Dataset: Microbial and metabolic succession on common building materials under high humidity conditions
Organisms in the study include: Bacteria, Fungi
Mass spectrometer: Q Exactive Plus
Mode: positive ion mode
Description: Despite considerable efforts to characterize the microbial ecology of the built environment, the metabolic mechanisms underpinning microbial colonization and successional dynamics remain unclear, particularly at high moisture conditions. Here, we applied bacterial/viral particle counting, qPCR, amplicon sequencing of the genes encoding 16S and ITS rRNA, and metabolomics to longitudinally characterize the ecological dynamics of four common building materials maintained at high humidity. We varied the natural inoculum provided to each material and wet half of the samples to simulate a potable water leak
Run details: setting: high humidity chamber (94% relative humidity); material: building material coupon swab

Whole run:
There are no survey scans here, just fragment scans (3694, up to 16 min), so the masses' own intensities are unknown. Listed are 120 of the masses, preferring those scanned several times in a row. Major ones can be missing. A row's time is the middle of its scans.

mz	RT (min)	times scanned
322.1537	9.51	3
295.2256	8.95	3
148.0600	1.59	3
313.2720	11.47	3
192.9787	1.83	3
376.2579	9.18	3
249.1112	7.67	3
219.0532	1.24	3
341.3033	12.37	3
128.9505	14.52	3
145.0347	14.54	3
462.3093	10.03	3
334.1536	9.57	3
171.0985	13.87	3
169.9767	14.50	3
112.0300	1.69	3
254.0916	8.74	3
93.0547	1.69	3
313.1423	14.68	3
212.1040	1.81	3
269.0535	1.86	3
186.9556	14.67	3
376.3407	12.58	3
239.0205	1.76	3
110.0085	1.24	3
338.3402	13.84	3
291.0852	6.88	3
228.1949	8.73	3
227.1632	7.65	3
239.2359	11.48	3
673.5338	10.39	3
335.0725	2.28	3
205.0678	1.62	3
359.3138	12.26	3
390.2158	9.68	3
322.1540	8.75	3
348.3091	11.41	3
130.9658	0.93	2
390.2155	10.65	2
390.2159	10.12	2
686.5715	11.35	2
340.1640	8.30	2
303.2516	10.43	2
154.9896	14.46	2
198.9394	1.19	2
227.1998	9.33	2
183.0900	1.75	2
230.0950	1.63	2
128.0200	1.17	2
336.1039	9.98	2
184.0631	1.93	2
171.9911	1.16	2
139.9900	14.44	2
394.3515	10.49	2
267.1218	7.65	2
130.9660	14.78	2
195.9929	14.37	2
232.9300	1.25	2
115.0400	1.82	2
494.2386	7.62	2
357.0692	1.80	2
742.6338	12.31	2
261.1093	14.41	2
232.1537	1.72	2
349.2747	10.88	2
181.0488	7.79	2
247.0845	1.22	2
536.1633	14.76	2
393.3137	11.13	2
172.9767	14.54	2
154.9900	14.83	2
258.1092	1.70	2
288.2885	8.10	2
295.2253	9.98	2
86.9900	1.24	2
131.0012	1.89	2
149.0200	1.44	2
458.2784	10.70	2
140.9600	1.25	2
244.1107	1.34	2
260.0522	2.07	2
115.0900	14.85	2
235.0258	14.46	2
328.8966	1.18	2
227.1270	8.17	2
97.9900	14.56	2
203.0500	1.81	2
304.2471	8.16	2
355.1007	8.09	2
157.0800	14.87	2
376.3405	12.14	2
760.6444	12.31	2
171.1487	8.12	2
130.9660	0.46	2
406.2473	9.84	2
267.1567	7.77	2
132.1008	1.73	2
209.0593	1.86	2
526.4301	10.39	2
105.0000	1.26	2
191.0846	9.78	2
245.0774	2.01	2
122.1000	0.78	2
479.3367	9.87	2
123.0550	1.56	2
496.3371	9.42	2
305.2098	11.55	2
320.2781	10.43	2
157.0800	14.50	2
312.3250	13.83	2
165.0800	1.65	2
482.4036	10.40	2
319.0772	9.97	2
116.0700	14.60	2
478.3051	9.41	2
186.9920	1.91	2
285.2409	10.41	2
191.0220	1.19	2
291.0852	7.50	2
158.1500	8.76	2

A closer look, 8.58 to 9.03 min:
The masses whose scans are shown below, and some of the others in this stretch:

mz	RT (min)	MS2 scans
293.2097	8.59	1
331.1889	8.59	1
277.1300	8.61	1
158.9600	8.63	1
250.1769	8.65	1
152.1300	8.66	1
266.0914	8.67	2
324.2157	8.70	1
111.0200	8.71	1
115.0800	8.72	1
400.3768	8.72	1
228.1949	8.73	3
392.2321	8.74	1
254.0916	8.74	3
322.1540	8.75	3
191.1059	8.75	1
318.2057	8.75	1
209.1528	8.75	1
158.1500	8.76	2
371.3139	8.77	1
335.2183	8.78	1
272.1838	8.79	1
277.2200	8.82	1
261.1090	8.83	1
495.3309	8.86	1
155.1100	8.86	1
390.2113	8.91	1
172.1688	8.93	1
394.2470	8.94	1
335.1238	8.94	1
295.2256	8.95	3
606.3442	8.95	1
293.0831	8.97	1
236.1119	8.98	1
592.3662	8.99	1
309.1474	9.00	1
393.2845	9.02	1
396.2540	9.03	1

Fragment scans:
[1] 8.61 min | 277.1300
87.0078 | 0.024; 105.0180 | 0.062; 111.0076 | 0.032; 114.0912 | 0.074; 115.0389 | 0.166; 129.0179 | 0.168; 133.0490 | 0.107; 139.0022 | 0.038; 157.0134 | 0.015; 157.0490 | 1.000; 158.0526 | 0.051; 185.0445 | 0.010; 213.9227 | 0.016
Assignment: Fragments with one fitting formula: 115.0389 C5H7O3+, 105.0180 C3H5O4+.

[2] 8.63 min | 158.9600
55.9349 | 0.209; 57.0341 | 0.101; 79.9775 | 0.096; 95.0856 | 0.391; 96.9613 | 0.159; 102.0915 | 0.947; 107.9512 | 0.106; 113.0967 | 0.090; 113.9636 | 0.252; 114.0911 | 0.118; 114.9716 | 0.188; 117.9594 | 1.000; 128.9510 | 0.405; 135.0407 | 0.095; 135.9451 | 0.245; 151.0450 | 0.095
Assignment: Reads as inorganic or metal-containing ion.

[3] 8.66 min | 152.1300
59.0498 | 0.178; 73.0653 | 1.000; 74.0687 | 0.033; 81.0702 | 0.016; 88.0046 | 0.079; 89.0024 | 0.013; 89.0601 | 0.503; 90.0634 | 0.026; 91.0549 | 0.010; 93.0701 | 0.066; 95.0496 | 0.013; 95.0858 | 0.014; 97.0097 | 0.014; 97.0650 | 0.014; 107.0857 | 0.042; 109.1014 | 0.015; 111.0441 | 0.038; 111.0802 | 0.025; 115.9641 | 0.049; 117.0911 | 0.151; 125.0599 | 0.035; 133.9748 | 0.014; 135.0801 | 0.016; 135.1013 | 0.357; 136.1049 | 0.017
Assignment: Fragments with one fitting formula: 93.0701 C7H9+.

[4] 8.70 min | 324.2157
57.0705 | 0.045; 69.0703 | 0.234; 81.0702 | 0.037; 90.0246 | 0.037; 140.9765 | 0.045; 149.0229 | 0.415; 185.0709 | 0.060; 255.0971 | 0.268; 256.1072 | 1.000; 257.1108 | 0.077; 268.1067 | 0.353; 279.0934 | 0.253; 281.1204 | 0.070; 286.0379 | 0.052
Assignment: C18H30NO4+; most likely C18H26O4 as [M+NH4]+. No structure assigned. Some main peaks are unassigned, so the spectrum may be mixed.

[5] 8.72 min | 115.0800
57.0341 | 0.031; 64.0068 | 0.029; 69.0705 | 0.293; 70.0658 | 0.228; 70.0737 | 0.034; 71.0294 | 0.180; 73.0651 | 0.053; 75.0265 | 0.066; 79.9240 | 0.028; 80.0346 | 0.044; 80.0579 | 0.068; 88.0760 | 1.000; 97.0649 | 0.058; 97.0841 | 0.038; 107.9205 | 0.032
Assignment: No confident match or formula.

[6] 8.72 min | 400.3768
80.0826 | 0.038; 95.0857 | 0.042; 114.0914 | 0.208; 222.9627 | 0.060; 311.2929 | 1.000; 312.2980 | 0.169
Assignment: Tentatively 2-hydroxyethyl-dimethyl-(2-octadecanoyloxyethyl)azanium, CCCCCCCCCCCCCCCCCC(=O)OCC[N+](C)(C)CCO or a related isomer (C24H50NO3, [M]+).
Peak assignments:
m/z 95.0857 C7H11+
m/z 114.0914 C6H12NO+
m/z 311.2929 C20H39O2+

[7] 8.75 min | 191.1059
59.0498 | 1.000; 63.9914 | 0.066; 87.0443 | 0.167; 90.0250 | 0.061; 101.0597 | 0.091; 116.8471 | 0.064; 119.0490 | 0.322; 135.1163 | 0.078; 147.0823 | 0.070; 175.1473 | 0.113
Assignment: Tentative composition C12H15O2+.
Peak assignments:
m/z 59.0498 C3H7O+
m/z 87.0443 C4H7O2+
m/z 101.0597 C5H9O2+
m/z 119.0490 C8H7O+
m/z 135.1163 C10H15+

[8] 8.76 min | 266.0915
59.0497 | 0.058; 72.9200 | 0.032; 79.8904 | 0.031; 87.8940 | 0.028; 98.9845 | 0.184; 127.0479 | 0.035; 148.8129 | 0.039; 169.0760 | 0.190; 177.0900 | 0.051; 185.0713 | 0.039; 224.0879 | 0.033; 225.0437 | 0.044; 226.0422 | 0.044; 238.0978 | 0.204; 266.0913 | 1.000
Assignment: C15H12N3O2+; most likely C15H11N3O2 as [M+H]+. No structure assigned.

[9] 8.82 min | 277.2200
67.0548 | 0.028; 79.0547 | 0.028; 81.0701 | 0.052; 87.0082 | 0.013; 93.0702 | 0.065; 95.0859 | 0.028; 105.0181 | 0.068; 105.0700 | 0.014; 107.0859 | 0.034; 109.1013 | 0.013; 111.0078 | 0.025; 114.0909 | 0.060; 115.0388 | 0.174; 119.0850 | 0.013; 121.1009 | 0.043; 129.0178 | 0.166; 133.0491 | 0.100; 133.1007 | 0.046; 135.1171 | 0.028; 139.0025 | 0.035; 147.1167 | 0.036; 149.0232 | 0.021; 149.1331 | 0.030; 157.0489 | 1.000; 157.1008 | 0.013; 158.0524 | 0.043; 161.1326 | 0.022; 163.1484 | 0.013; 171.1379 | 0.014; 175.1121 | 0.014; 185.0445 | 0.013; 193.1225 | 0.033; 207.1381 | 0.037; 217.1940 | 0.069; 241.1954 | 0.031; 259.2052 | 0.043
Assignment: Unassigned.

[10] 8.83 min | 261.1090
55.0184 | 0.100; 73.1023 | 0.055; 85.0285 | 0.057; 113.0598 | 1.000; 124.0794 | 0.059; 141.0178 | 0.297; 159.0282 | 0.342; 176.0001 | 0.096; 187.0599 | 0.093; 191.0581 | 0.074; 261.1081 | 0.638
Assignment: Fragments with one fitting formula: 85.0285 C4H5O2+, 73.1023 C5H13+, 55.0184 C3H3O+.

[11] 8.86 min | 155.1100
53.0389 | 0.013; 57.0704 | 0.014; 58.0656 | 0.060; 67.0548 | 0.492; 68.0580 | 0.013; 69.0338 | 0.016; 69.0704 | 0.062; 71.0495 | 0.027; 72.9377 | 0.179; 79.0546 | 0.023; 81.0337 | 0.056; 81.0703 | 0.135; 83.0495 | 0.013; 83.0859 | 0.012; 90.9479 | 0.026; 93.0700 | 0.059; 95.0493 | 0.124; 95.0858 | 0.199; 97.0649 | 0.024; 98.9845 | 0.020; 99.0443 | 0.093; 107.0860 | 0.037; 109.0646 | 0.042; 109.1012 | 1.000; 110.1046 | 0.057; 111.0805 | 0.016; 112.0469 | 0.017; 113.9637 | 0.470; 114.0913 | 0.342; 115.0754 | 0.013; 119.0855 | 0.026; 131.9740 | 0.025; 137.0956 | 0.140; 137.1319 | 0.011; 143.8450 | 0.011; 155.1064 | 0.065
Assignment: Unknown.

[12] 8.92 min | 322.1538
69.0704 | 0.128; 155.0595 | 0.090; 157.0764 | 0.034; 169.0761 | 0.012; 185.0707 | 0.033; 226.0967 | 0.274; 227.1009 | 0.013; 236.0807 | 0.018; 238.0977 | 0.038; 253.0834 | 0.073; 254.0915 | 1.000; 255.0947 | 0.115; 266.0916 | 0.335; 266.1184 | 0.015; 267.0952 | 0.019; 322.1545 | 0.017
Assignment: Tentatively C=CC(C)(C)c1[nH]c2ccccc2c1C=c1nc(O)c(=C)[nH]c1=O (C19H19N3O2, [M+H]+). Likely class: Indoles and derivatives.
Ranked candidates for C19H19N3O2 [M+H]+:
C=CC(C)(C)c1[nH]c2ccccc2c1C=c1nc(O)c(=C)[nH]c1=O, p=0.70
something else, p=0.30
Peak assignments:
m/z 69.0704 C5H9+
m/z 155.0595 C10H7N2+
m/z 226.0967 C13H12N3O+
m/z 254.0915 C14H12N3O2+
m/z 266.0916 C15H12N3O2+
m/z 322.1545 C19H20N3O2+ precursor

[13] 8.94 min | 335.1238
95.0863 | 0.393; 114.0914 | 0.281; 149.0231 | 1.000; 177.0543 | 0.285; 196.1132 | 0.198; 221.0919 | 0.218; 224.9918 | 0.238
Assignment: [M+Na]+ of C19H20O4; probably Benzyl butyl phthalate, CCCCOC(=O)c1ccccc1C(=O)OCc1ccccc1 or a near isomer. Likely class: Benzene and substituted derivatives. Another ion of the same compound would help confirm this.
Peak assignments:
m/z 95.0863 C7H11+
m/z 149.0231 C8H5O3+
m/z 177.0543 C10H9O3+
m/z 221.0919 C14H14NaO+

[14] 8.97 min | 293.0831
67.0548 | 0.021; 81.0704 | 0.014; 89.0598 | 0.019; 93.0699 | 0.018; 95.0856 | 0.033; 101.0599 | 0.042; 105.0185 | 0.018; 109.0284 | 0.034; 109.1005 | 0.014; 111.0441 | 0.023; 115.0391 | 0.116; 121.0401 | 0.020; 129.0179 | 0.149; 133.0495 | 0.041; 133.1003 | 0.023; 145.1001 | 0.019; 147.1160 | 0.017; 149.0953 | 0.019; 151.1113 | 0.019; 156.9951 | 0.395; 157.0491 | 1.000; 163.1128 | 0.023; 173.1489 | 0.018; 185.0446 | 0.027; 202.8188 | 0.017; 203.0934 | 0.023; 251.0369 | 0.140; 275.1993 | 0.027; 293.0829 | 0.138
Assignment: [M+H]+ of C15H16O4S, probably 4-((4-Isopropoxyphenyl)sulfonyl)phenol, CC(C)Oc1ccc(S(=O)(=O)c2ccc(O)cc2)cc1. Likely class: Benzene and substituted derivatives.
Ranked candidates for C15H16O4S [M+H]+:
4-((4-Isopropoxyphenyl)sulfonyl)phenol, CC(C)Oc1ccc(S(=O)(=O)c2ccc(O)cc2)cc1, p=0.86
something else, p=0.14
Peak assignments:
m/z 101.0599 C5H9O2+
m/z 115.0391 C5H7O3+
m/z 129.0179 C5H5O4+
m/z 133.0495 C5H9O4+
m/z 156.9951 C6H5O3S+ from *S(=O)(=O)c1ccc(O)cc1
m/z 157.0491 C7H9O4+
m/z 251.0369 C12H11O4S+
m/z 293.0829 C15H17O4S+ precursor

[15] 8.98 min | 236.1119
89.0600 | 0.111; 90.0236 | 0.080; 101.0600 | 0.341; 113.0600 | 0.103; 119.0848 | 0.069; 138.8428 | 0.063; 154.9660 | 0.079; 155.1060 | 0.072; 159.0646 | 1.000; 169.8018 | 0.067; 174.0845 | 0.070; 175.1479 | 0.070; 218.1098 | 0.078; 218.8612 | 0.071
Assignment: [M+NH4]+ of C9H14O6, probably triacetin, CC(=O)OCC(COC(C)=O)OC(C)=O. Likely class: Carboxylic acids and derivatives.
Ranked candidates for C9H14O6 [M+NH4]+:
triacetin, CC(=O)OCC(COC(C)=O)OC(C)=O, p=0.70
1,1-diacetyloxypropan-2-yl acetate, CC(=O)OC(C)C(OC(C)=O)OC(C)=O, p=0.06
something else, p=0.24
Peak assignments:
m/z 89.0600 C4H9O2+
m/z 101.0600 C5H9O2+
m/z 113.0600 C6H9O2+
m/z 159.0646 C7H11O4+

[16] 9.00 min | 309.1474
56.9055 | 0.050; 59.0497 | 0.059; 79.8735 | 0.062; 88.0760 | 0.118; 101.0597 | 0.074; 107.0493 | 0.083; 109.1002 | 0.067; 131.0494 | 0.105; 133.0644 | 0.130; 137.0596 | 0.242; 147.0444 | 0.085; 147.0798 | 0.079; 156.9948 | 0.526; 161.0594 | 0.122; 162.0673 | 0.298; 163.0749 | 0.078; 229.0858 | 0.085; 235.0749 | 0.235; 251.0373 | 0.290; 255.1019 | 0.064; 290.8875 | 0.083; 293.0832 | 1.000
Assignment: Ion formula C20H21O3+; adduct and structure open. This scan alone may not settle the call. Some main peaks are unassigned, so the spectrum may be mixed.

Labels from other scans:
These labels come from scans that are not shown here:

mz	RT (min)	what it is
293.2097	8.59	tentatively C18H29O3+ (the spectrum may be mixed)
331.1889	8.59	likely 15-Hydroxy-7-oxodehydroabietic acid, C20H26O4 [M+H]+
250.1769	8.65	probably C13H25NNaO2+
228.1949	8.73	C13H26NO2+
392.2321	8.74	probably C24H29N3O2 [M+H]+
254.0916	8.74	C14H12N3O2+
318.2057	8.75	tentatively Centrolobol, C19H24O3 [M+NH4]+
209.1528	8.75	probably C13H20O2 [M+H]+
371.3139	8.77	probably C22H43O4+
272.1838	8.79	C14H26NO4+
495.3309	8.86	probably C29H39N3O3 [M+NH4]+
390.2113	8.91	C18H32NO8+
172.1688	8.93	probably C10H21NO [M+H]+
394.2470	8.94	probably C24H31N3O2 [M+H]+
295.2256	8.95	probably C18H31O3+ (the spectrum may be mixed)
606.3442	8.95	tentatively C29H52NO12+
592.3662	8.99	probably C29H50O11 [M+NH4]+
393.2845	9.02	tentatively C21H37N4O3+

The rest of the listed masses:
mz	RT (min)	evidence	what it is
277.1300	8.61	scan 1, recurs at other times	unknown (perhaps background, or a peak's tail)
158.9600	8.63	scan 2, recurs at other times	probably an inorganic or metal-containing ion (perhaps background, or a peak's tail)
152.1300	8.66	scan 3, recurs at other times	unknown (perhaps background, or a peak's tail)
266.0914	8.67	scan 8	probably C15H11N3O2 [M+H]+
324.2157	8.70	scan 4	probably C18H26O4 [M+NH4]+ (the spectrum may be mixed)
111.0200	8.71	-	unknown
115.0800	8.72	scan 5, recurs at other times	unknown (perhaps background, or a peak's tail)
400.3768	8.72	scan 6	tentatively 2-hydroxyethyl-dimethyl-(2-octadecanoyloxyethyl)azanium or an isomer, C24H50NO3 [M]+, usually a lab contaminant
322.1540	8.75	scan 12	tentatively C=CC(C)(C)c1[nH]c2ccccc2c1C=c1nc(O)c(=C)[nH]c1=O, C19H19N3O2 [M+H]+
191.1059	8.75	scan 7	tentatively C12H15O2+
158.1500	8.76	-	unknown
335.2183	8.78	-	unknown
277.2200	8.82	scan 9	unknown
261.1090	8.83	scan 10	unknown
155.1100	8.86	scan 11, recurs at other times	unknown (perhaps background, or a peak's tail)
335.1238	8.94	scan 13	likely Benzyl butyl phthalate or an isomer, C19H20O4 [M+Na]+, usually a lab contaminant
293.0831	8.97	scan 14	likely 4-((4-Isopropoxyphenyl)sulfonyl)phenol, C15H16O4S [M+H]+, usually a lab contaminant
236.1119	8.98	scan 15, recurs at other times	likely triacetin, C9H14O6 [M+NH4]+ (perhaps background, or a peak's tail)
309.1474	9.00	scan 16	probably C20H21O3+ (the spectrum may be mixed)
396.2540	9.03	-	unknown